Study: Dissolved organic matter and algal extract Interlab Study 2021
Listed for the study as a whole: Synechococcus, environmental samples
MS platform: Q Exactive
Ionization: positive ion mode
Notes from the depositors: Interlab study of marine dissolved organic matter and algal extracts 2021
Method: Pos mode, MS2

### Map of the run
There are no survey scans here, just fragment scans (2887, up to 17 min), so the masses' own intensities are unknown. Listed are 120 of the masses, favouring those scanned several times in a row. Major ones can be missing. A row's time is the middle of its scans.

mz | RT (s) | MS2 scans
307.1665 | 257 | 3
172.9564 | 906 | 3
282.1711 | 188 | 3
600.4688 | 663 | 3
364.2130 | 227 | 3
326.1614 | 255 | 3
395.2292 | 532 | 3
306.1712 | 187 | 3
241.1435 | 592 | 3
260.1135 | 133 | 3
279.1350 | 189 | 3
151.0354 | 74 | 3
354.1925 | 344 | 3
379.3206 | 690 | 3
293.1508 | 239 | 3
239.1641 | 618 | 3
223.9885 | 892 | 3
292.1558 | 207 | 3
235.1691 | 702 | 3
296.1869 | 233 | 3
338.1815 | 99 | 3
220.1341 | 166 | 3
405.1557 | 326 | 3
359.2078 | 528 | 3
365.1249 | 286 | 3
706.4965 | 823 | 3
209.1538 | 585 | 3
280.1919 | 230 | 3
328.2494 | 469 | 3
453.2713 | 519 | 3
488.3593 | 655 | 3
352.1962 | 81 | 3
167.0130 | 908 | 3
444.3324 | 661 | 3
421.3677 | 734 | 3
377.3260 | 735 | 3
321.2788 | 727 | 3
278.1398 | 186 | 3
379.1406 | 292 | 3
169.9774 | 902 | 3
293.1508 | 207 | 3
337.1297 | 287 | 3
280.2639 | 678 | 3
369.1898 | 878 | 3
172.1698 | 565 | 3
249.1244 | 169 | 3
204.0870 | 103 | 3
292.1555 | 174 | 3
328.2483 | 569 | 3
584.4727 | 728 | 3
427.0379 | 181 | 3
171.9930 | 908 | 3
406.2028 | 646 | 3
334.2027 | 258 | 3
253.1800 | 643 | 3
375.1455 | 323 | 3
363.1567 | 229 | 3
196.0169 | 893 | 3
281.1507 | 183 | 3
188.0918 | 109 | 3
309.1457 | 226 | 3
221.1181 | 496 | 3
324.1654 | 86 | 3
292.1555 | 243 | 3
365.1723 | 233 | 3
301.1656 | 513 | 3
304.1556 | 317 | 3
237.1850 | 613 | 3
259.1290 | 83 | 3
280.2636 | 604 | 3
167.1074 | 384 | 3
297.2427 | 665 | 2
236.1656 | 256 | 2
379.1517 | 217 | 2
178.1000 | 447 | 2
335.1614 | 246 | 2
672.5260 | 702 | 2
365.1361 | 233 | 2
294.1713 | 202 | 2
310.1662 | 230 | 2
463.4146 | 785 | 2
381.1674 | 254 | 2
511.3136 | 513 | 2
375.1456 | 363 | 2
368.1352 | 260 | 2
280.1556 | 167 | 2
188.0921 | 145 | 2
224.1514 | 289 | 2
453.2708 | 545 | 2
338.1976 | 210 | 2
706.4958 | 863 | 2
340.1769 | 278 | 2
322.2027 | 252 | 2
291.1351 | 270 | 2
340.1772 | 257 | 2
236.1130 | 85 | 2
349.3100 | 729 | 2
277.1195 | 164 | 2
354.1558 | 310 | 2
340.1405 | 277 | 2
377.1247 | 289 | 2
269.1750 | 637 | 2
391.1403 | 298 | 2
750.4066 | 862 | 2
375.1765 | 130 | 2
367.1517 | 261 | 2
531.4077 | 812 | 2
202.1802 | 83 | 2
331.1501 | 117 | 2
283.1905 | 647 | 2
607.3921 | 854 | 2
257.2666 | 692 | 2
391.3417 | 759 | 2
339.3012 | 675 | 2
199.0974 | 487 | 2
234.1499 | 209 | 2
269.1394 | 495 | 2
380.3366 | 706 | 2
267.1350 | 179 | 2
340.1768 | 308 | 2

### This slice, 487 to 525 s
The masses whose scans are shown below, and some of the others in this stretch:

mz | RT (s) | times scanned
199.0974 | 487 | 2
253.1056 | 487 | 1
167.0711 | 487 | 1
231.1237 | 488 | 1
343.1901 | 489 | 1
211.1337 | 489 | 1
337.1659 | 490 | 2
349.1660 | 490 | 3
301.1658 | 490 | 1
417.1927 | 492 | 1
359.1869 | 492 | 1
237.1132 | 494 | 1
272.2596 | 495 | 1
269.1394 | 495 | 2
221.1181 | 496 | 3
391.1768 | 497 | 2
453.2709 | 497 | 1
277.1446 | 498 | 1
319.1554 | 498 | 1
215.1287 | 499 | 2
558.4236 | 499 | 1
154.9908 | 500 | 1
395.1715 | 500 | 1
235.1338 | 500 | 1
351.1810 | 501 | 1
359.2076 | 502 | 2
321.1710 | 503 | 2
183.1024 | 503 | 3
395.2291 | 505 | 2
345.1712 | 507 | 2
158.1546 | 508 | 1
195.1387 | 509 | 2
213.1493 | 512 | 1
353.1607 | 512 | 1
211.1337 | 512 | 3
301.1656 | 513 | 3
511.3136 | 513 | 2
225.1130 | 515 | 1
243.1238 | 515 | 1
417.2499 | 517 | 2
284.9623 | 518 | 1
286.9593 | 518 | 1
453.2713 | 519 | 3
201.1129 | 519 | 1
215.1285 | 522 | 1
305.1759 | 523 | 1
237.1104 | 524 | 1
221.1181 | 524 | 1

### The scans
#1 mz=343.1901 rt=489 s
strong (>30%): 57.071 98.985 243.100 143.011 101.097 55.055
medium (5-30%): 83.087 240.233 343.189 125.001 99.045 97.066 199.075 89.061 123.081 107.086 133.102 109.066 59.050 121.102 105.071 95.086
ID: Ion C14H32O7P+, likely [M+H]+ of C14H31O7P; structure open. (p = 0.89).
Peak formulas, by exact mass: 55.055: C4H7+; 57.071: C4H9+; 59.050: C3H7O+; 83.087: C6H11+; 89.061: C4H9O2+; 95.086: C7H11+; 97.066: C6H9O+; 98.985: H4O4P+; 99.045: C5H7O2+; 101.097: C6H13O+; 105.071: C8H9+; 107.086: C8H11+; 109.066: C7H9O+; 125.001: C2H6O4P+; 143.011: C2H8O5P+; 199.075: C6H16O5P+; 243.100: C8H20O6P+; 343.189: C14H32O7P+ precursor

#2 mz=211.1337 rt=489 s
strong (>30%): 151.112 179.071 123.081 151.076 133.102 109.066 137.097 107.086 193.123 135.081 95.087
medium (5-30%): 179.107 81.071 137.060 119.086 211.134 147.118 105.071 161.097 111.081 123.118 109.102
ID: Ion C12H19O3+, likely [M+H]+ of C12H18O3; structure open. (p = 0.84).
Candidates for C12H18O3 [M+H]+, with the chance of each: Jasmonic acid, CCC=CCC1C(=O)CCC1CC(=O)O: 0.16; CCC=C(C)CC1OC(=O)C(C)=C1OC: 0.10; something else: 0.74
Peak formulas, by exact mass: 81.071: C6H9+; 95.087: C7H11+; 105.071: C8H9+; 107.086: C8H11+; 109.066: C7H9O+; 109.102: C8H13+; 111.081: C7H11O+; 119.086: C9H11+; 123.118: C9H15+; 135.081: C9H11O+; 137.060: C8H9O2+; 147.118: C11H15+; 151.076: C9H11O2+; 151.112: C10H15O+; 161.097: C11H13O+; 179.107: C11H15O2+; 193.123: C12H17O2+; 211.134: C12H19O3+ precursor

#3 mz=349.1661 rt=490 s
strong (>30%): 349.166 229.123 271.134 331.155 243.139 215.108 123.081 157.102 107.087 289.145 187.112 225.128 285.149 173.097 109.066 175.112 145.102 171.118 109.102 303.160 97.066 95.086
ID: Ion C19H25O6+, likely [M+H]+ of C19H24O6; structure open. (p = 0.71).
Peak formulas, by exact mass: 95.086: C7H11+; 97.066: C6H9O+; 107.087: C8H11+; 109.066: C7H9O+; 109.102: C8H13+; 145.102: C11H13+; 157.102: C12H13+; 171.118: C13H15+; 173.097: C12H13O+; 175.112: C12H15O+; 187.112: C13H15O+; 215.108: C14H15O2+; 225.128: C16H17O+; 229.123: C15H17O2+; 243.139: C16H19O2+; 271.134: C17H19O3+; 285.149: C18H21O3+; 289.145: C17H21O4+; 303.160: C18H23O4+; 331.155: C19H23O5+; 349.166: C19H25O6+ precursor

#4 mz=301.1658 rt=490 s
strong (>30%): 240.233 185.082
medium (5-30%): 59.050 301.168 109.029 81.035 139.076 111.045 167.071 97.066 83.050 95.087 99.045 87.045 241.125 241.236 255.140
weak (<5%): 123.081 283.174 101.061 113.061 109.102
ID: Ion formula probably C15H25O6+.

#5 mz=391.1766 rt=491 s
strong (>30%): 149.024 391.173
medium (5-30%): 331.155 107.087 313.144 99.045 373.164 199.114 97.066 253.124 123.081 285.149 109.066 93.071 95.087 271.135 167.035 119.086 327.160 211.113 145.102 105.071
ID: Ion C21H27O7+, likely [M+H]+ of C21H26O7; structure open. (p = 0.86).
Candidates for C21H26O7 [M+H]+, with the chance of each: Salvinorin B, COC(=O)C1CC(O)C(=O)C2C1(C)CCC1C(=O)OC(c3ccoc3)CC12C: 0.30; something else: 0.70
Peak formulas, by exact mass: 93.071: C7H9+; 95.087: C7H11+; 97.066: C6H9O+; 99.045: C5H7O2+; 105.071: C8H9+; 107.087: C8H11+; 109.066: C7H9O+; 119.086: C9H11+; 145.102: C11H13+; 149.024: C8H5O3+; 167.035: C8H7O4+; 199.114: C14H15O+; 211.113: C15H15O+; 253.124: C17H17O2+; 271.135: C17H19O3+; 285.149: C18H21O3+; 313.144: C19H21O4+; 327.160: C20H23O4+; 331.155: C19H23O5+; 373.164: C21H25O6+; 391.173: C21H27O7+ precursor

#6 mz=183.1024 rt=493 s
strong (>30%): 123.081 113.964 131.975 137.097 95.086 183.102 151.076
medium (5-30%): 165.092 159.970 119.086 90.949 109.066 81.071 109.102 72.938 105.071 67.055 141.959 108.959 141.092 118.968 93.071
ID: Ion C10H15O3+, likely [M+H]+ of C10H14O3; structure open. (p = 0.77).
Peak formulas, by exact mass: 67.055: C5H7+; 81.071: C6H9+; 93.071: C7H9+; 95.086: C7H11+; 105.071: C8H9+; 109.066: C7H9O+; 109.102: C8H13+; 119.086: C9H11+; 141.092: C8H13O2+; 151.076: C9H11O2+; 165.092: C10H13O2+; 183.102: C10H15O3+ precursor

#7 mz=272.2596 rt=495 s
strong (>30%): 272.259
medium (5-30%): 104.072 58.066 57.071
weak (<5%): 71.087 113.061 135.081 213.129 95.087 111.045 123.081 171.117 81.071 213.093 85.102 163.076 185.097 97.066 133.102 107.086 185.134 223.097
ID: Ion formula probably C16H34NO2+. A better scan would help confirm this. (p = 0.75).
Candidates for C16H33NO2 [M+H]+, with the chance of each: 2-(Dodecyldimethylammonio)acetate, CCCCCCCCCCCC[N+](C)(C)CC(=O)[O-]: 0.11; something else: 0.89
Peak formulas, by exact mass: 57.071: C4H9+; 58.066: C3H8N+; 71.087: C5H11+; 81.071: C6H9+; 85.102: C6H13+; 95.087: C7H11+; 97.066: C6H9O+; 104.072: C4H10NO2+; 107.086: C8H11+; 113.061: C6H9O2+; 272.259: C16H34NO2+ precursor

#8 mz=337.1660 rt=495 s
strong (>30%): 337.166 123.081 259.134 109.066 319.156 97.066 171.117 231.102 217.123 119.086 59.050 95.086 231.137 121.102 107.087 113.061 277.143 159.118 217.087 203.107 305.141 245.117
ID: Ion formula probably C18H25O6+. (p = 0.87).
Peak formulas, by exact mass: 59.050: C3H7O+; 95.086: C7H11+; 97.066: C6H9O+; 107.087: C8H11+; 109.066: C7H9O+; 113.061: C6H9O2+; 119.086: C9H11+; 159.118: C12H15+; 171.117: C13H15+; 203.107: C13H15O2+; 217.087: C13H13O3+; 217.123: C14H17O2+; 231.102: C14H15O3+; 231.137: C15H19O2+; 245.117: C15H17O3+; 259.134: C16H19O3+; 277.143: C16H21O4+; 305.141: C17H21O5+; 319.156: C18H23O5+; 337.166: C18H25O6+ precursor

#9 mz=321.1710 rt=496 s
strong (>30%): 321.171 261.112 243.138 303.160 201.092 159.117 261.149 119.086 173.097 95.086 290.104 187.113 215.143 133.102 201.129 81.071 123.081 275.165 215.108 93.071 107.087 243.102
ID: Ion C18H25O5+, likely [M+H]+ of C18H24O5; structure open. (p = 0.83).
Peak formulas, by exact mass: 81.071: C6H9+; 93.071: C7H9+; 95.086: C7H11+; 107.087: C8H11+; 119.086: C9H11+; 159.117: C12H15+; 173.097: C12H13O+; 187.113: C13H15O+; 201.092: C13H13O2+; 201.129: C14H17O+; 215.108: C14H15O2+; 215.143: C15H19O+; 243.102: C15H15O3+; 243.138: C16H19O2+; 261.112: C15H17O4+; 261.149: C16H21O3+; 275.165: C17H23O3+; 303.160: C18H23O4+; 321.171: C18H25O5+ precursor

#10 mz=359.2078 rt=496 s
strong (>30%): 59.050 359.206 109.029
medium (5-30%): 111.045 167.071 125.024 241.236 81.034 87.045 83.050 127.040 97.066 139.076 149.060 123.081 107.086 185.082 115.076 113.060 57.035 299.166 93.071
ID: Ion C18H31O7+, likely [M+H]+ of C18H30O7; structure open. (p = 0.86).
Peak formulas, by exact mass: 57.035: C3H5O+; 59.050: C3H7O+; 81.034: C5H5O+; 83.050: C5H7O+; 87.045: C4H7O2+; 93.071: C7H9+; 97.066: C6H9O+; 107.086: C8H11+; 109.029: C6H5O2+; 111.045: C6H7O2+; 113.060: C6H9O2+; 115.076: C6H11O2+; 125.024: C6H5O3+; 127.040: C6H7O3+; 139.076: C8H11O2+; 149.060: C9H9O2+; 167.071: C9H11O3+; 185.082: C9H13O4+; 359.206: C18H31O7+ precursor

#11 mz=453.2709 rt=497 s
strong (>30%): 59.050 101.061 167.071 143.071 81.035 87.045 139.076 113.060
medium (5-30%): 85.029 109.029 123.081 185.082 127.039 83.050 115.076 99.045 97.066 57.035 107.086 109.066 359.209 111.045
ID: Ion C21H41O10+, likely [M+H]+ of C21H40O10; structure open. (p = 0.75).
Peak formulas, by exact mass: 57.035: C3H5O+; 59.050: C3H7O+; 81.035: C5H5O+; 83.050: C5H7O+; 85.029: C4H5O2+; 87.045: C4H7O2+; 97.066: C6H9O+; 99.045: C5H7O2+; 101.061: C5H9O2+; 107.086: C8H11+; 109.029: C6H5O2+; 109.066: C7H9O+; 111.045: C6H7O2+; 113.060: C6H9O2+; 115.076: C6H11O2+; 127.039: C6H7O3+; 139.076: C8H11O2+; 143.071: C7H11O3+; 167.071: C9H11O3+; 185.082: C9H13O4+; 359.209: C18H31O7+

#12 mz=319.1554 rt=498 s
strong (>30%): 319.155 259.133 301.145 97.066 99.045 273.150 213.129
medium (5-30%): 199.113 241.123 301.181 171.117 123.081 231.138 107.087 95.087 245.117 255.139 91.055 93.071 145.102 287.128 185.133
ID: Ion formula probably C18H23O5+. (p = 0.89).
Candidates for C18H22O5 [M+H]+, with the chance of each: Laurycolactone A, CC1=CC(=O)C2(C)C1CC(=O)C1(C)C3C(=O)OC(C3C)C(O)C21: 0.15; 3-hydroxy-5,17-dioxo-4,5-secoestra-2,10-diene-3-oic acid, CC12CCC3C(=CC=C(O)C(=O)O)C(=O)CCC3C1CCC2=O: 0.07; something else: 0.78
Peak formulas, by exact mass: 91.055: C7H7+; 93.071: C7H9+; 95.087: C7H11+; 97.066: C6H9O+; 99.045: C5H7O2+; 107.087: C8H11+; 145.102: C11H13+; 171.117: C13H15+; 185.133: C14H17+; 199.113: C14H15O+; 213.129: C15H17O+; 231.138: C15H19O2+; 241.123: C16H17O2+; 245.117: C15H17O3+; 255.139: C17H19O2+; 259.133: C16H19O3+; 273.150: C17H21O3+; 287.128: C17H19O4+; 301.145: C18H21O4+; 319.155: C18H23O5+ precursor

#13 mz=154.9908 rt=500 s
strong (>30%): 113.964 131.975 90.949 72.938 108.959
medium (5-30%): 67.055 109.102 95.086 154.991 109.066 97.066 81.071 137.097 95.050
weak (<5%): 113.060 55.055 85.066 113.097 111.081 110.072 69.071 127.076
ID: Likely iron adduct ion: FeC4H7N2O+. (p = 0.96)

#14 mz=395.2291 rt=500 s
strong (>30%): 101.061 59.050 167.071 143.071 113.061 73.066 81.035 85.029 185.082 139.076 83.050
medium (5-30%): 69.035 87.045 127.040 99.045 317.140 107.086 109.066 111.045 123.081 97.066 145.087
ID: Ion formula probably C18H35O9+. (p = 0.59).
Peak formulas, by exact mass: 59.050: C3H7O+; 69.035: C4H5O+; 73.066: C4H9O+; 81.035: C5H5O+; 83.050: C5H7O+; 85.029: C4H5O2+; 87.045: C4H7O2+; 97.066: C6H9O+; 99.045: C5H7O2+; 101.061: C5H9O2+; 107.086: C8H11+; 109.066: C7H9O+; 111.045: C6H7O2+; 113.061: C6H9O2+; 127.040: C6H7O3+; 139.076: C8H11O2+; 143.071: C7H11O3+; 145.087: C7H13O3+; 167.071: C9H11O3+; 185.082: C9H13O4+

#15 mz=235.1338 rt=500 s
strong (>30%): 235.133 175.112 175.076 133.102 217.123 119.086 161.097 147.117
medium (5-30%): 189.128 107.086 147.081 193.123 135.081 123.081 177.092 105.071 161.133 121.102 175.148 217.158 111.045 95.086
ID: The ion is C14H19O3+. A better scan would help confirm this. (p = 0.98).
Peak formulas, by exact mass: 95.086: C7H11+; 105.071: C8H9+; 107.086: C8H11+; 111.045: C6H7O2+; 119.086: C9H11+; 135.081: C9H11O+; 147.081: C10H11O+; 147.117: C11H15+; 161.097: C11H13O+; 161.133: C12H17+; 175.076: C11H11O2+; 175.112: C12H15O+; 177.092: C11H13O2+; 189.128: C13H17O+; 193.123: C12H17O2+; 217.123: C14H17O2+; 235.133: C14H19O3+ precursor

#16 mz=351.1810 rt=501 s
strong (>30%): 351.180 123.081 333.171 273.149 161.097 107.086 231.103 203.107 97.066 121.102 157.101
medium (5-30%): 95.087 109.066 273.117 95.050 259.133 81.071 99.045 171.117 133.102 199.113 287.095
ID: Ion formula probably C19H27O6+. (p = 0.57).
Candidates for C19H26O6 [M+H]+, with the chance of each: C=C(C)C(=O)OC1C(O)C2OC3C=C(C)CCC3(CO)C1(C)C21CO1: 0.37; CC=CC(=O)OC1C(O)C2OC3C=C(C)CCC3(CO)C1(C)C21CO1: 0.03; something else: 0.60
Peak formulas, by exact mass: 81.071: C6H9+; 95.050: C6H7O+; 95.087: C7H11+; 97.066: C6H9O+; 99.045: C5H7O2+; 107.086: C8H11+; 109.066: C7H9O+; 157.101: C12H13+; 161.097: C11H13O+; 171.117: C13H15+; 199.113: C14H15O+; 203.107: C13H15O2+; 231.103: C14H15O3+; 259.133: C16H19O3+; 273.149: C17H21O3+; 333.171: C19H25O5+; 351.180: C19H27O6+ precursor

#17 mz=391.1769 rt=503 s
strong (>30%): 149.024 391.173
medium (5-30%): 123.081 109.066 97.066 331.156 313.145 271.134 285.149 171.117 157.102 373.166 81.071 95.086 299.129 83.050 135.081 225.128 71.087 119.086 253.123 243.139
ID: Ion C21H27O7+, likely [M+H]+ of C21H26O7; structure open. (p = 0.85).
Candidates for C21H26O7 [M+H]+, with the chance of each: Salvinorin B, COC(=O)C1CC(O)C(=O)C2C1(C)CCC1C(=O)OC(c3ccoc3)CC12C: 0.46; something else: 0.54
Peak formulas, by exact mass: 71.087: C5H11+; 81.071: C6H9+; 83.050: C5H7O+; 95.086: C7H11+; 97.066: C6H9O+; 109.066: C7H9O+; 119.086: C9H11+; 135.081: C9H11O+; 149.024: C8H5O3+; 157.102: C12H13+; 171.117: C13H15+; 225.128: C16H17O+; 243.139: C16H19O2+; 253.123: C17H17O2+; 271.134: C17H19O3+; 285.149: C18H21O3+; 299.129: C18H19O4+; 313.145: C19H21O4+; 331.156: C19H23O5+; 373.166: C21H25O6+; 391.173: C21H27O7+ precursor

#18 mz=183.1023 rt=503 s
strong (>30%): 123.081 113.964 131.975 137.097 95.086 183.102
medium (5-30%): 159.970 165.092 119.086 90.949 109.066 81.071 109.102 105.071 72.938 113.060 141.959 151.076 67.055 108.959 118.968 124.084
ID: Ion C10H15O3+, likely [M+H]+ of C10H14O3; structure open. (p = 0.78).
Peak formulas, by exact mass: 67.055: C5H7+; 81.071: C6H9+; 95.086: C7H11+; 105.071: C8H9+; 109.066: C7H9O+; 109.102: C8H13+; 113.060: C6H9O2+; 119.086: C9H11+; 151.076: C9H11O2+; 165.092: C10H13O2+; 183.102: C10H15O3+ precursor

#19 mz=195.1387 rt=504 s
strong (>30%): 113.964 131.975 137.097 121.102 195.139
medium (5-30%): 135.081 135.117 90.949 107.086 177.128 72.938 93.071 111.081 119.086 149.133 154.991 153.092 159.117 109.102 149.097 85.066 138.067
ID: Ion C12H19O2+, likely [M+H]+ of C12H18O2; structure open. (p = 0.93).
Peak formulas, by exact mass: 85.066: C5H9O+; 93.071: C7H9+; 107.086: C8H11+; 109.102: C8H13+; 111.081: C7H11O+; 119.086: C9H11+; 135.081: C9H11O+; 135.117: C10H15+; 149.097: C10H13O+; 149.133: C11H17+; 153.092: C9H13O2+; 159.117: C12H15+; 177.128: C12H17O+; 195.139: C12H19O2+ precursor

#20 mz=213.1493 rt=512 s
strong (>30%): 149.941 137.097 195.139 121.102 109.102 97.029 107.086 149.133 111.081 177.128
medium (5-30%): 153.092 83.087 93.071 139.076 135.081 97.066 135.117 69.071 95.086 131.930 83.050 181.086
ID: Ion C12H21O3+, likely [M+H]+ of C12H20O3; structure open. (p = 0.83).
Peak formulas, by exact mass: 69.071: C5H9+; 83.050: C5H7O+; 83.087: C6H11+; 93.071: C7H9+; 95.086: C7H11+; 97.029: C5H5O2+; 97.066: C6H9O+; 107.086: C8H11+; 109.102: C8H13+; 111.081: C7H11O+; 135.081: C9H11O+; 135.117: C10H15+; 139.076: C8H11O2+; 149.133: C11H17+; 153.092: C9H13O2+; 177.128: C12H17O+; 195.139: C12H19O2+

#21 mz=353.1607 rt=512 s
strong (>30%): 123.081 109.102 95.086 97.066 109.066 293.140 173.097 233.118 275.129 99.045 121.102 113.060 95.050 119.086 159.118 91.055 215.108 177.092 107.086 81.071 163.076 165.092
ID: Ion formula probably C18H25O7+. (p = 0.54).
Peak formulas, by exact mass: 81.071: C6H9+; 91.055: C7H7+; 95.050: C6H7O+; 95.086: C7H11+; 97.066: C6H9O+; 99.045: C5H7O2+; 107.086: C8H11+; 109.066: C7H9O+; 109.102: C8H13+; 113.060: C6H9O2+; 119.086: C9H11+; 159.118: C12H15+; 163.076: C10H11O2+; 165.092: C10H13O2+; 173.097: C12H13O+; 177.092: C11H13O2+; 215.108: C14H15O2+; 233.118: C14H17O3+; 275.129: C16H19O4+; 293.140: C16H21O5+

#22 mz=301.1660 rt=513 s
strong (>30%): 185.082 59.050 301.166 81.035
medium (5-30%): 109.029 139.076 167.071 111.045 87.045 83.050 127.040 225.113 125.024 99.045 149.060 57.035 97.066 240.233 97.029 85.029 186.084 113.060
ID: Ion C15H25O6+, likely [M+H]+ of C15H24O6; structure open. (p = 0.80).
Candidates for C15H24O6 [M+H]+, with the chance of each: CC1(C)OC2C3OC(C)(C)OC3C3OC(C)(C)OC3C2O1: 0.14; C=CCOCC1OC2OC(C)(C)OC2C2OC(C)(C)OC12: 0.04; something else: 0.82
Peak formulas, by exact mass: 57.035: C3H5O+; 59.050: C3H7O+; 81.035: C5H5O+; 83.050: C5H7O+; 85.029: C4H5O2+; 87.045: C4H7O2+; 97.029: C5H5O2+; 97.066: C6H9O+; 99.045: C5H7O2+; 109.029: C6H5O2+; 111.045: C6H7O2+; 113.060: C6H9O2+; 125.024: C6H5O3+; 127.040: C6H7O3+; 139.076: C8H11O2+; 149.060: C9H9O2+; 167.071: C9H11O3+; 185.082: C9H13O4+; 225.113: C12H17O4+; 301.166: C15H25O6+ precursor

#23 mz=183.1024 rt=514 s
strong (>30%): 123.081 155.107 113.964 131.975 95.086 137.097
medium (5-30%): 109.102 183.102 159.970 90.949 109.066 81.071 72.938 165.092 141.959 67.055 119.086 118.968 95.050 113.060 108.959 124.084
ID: Ion C10H15O3+, likely [M+H]+ of C10H14O3; structure open. (p = 0.77).
Peak formulas, by exact mass: 67.055: C5H7+; 81.071: C6H9+; 95.050: C6H7O+; 95.086: C7H11+; 109.066: C7H9O+; 109.102: C8H13+; 113.060: C6H9O2+; 119.086: C9H11+; 155.107: C9H15O2+; 165.092: C10H13O2+; 183.102: C10H15O3+ precursor

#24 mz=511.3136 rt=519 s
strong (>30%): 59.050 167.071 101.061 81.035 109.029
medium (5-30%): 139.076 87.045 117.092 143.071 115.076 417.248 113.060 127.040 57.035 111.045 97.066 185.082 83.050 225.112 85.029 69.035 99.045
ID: Ion formula probably C24H47O11+. (p = 0.58).
Peak formulas, by exact mass: 57.035: C3H5O+; 59.050: C3H7O+; 69.035: C4H5O+; 81.035: C5H5O+; 83.050: C5H7O+; 85.029: C4H5O2+; 87.045: C4H7O2+; 97.066: C6H9O+; 99.045: C5H7O2+; 101.061: C5H9O2+; 109.029: C6H5O2+; 111.045: C6H7O2+; 113.060: C6H9O2+; 115.076: C6H11O2+; 117.092: C6H13O2+; 127.040: C6H7O3+; 139.076: C8H11O2+; 143.071: C7H11O3+; 167.071: C9H11O3+; 185.082: C9H13O4+; 225.112: C12H17O4+; 417.248: C21H37O8+

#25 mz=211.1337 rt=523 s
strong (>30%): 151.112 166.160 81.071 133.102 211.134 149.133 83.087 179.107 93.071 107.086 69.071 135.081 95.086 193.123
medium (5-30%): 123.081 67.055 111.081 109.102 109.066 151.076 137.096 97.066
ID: Ion C12H19O3+, likely [M+H]+ of C12H18O3; structure open. A better scan would help confirm this. (p = 0.72).
Peak formulas, by exact mass: 67.055: C5H7+; 69.071: C5H9+; 81.071: C6H9+; 83.087: C6H11+; 93.071: C7H9+; 95.086: C7H11+; 97.066: C6H9O+; 107.086: C8H11+; 109.066: C7H9O+; 109.102: C8H13+; 111.081: C7H11O+; 135.081: C9H11O+; 149.133: C11H17+; 151.076: C9H11O2+; 151.112: C10H15O+; 179.107: C11H15O2+; 193.123: C12H17O2+; 211.134: C12H19O3+ precursor

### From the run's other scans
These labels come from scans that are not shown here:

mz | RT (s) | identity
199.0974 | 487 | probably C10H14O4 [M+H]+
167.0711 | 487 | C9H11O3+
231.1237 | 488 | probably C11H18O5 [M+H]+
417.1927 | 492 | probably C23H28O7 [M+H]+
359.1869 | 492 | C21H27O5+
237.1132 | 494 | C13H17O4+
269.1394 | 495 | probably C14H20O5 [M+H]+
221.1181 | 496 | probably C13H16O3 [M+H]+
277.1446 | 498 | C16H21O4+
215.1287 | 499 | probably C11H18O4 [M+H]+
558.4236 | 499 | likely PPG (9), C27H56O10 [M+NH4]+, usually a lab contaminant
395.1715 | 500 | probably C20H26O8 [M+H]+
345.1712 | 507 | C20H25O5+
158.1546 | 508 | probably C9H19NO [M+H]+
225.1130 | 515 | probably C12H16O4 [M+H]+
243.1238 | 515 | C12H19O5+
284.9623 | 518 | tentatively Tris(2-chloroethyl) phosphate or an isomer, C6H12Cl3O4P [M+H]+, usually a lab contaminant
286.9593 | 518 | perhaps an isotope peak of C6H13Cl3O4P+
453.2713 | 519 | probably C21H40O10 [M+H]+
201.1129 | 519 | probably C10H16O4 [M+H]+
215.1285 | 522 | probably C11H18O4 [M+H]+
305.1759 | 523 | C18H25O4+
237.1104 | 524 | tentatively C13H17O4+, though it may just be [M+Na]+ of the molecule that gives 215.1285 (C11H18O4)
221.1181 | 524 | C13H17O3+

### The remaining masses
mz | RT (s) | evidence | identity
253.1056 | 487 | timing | probably [M+Na]+ of the molecule that gives 231.1237 (C11H18O5)
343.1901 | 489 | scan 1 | probably C14H31O7P [M+H]+
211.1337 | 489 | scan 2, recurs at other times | probably C12H18O3 [M+H]+ (perhaps background, or a peak's tail)
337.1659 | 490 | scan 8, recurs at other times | tentatively C18H25O6+ (perhaps background, or a peak's tail)
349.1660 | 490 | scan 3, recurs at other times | probably C19H24O6 [M+H]+ (perhaps background, or a peak's tail)
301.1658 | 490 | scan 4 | tentatively C15H25O6+
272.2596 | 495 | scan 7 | tentatively C16H34NO2+
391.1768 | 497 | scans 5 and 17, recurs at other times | probably C21H26O7 [M+H]+ (perhaps background, or a peak's tail)
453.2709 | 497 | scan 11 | probably C21H40O10 [M+H]+
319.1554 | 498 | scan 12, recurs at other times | tentatively C18H23O5+ (perhaps background, or a peak's tail)
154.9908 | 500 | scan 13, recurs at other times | probably an iron adduct ion (perhaps background, or a peak's tail)
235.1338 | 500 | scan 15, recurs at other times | probably C14H19O3+ (perhaps background, or a peak's tail)
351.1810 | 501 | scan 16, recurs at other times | tentatively C19H27O6+ (perhaps background, or a peak's tail)
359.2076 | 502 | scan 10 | probably C18H30O7 [M+H]+
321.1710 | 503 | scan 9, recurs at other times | probably C18H24O5 [M+H]+ (perhaps background, or a peak's tail)
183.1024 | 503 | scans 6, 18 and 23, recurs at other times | probably C10H14O3 [M+H]+ (perhaps background, or a peak's tail)
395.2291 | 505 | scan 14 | tentatively C18H35O9+
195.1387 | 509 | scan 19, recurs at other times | probably C12H18O2 [M+H]+ (perhaps background, or a peak's tail)
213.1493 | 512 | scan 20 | probably C12H20O3 [M+H]+
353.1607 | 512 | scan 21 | tentatively C18H25O7+
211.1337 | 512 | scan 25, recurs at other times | probably C12H18O3 [M+H]+ (perhaps background, or a peak's tail)
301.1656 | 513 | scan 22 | probably C15H24O6 [M+H]+
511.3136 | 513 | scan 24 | tentatively C24H47O11+
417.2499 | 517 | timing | probably [M+H-2H2O]+ of the molecule that gives 453.2713 (C21H40O10)

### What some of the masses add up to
- At 488 s, 2 masses probably come from one molecule, C11H18O5: 231.1237 [M+H]+ and 253.1056 [M+Na]+.
- At 519 s, 2 masses probably come from one molecule, C21H40O10: 453.2713 [M+H]+ and 417.2499 [M+H-2H2O]+.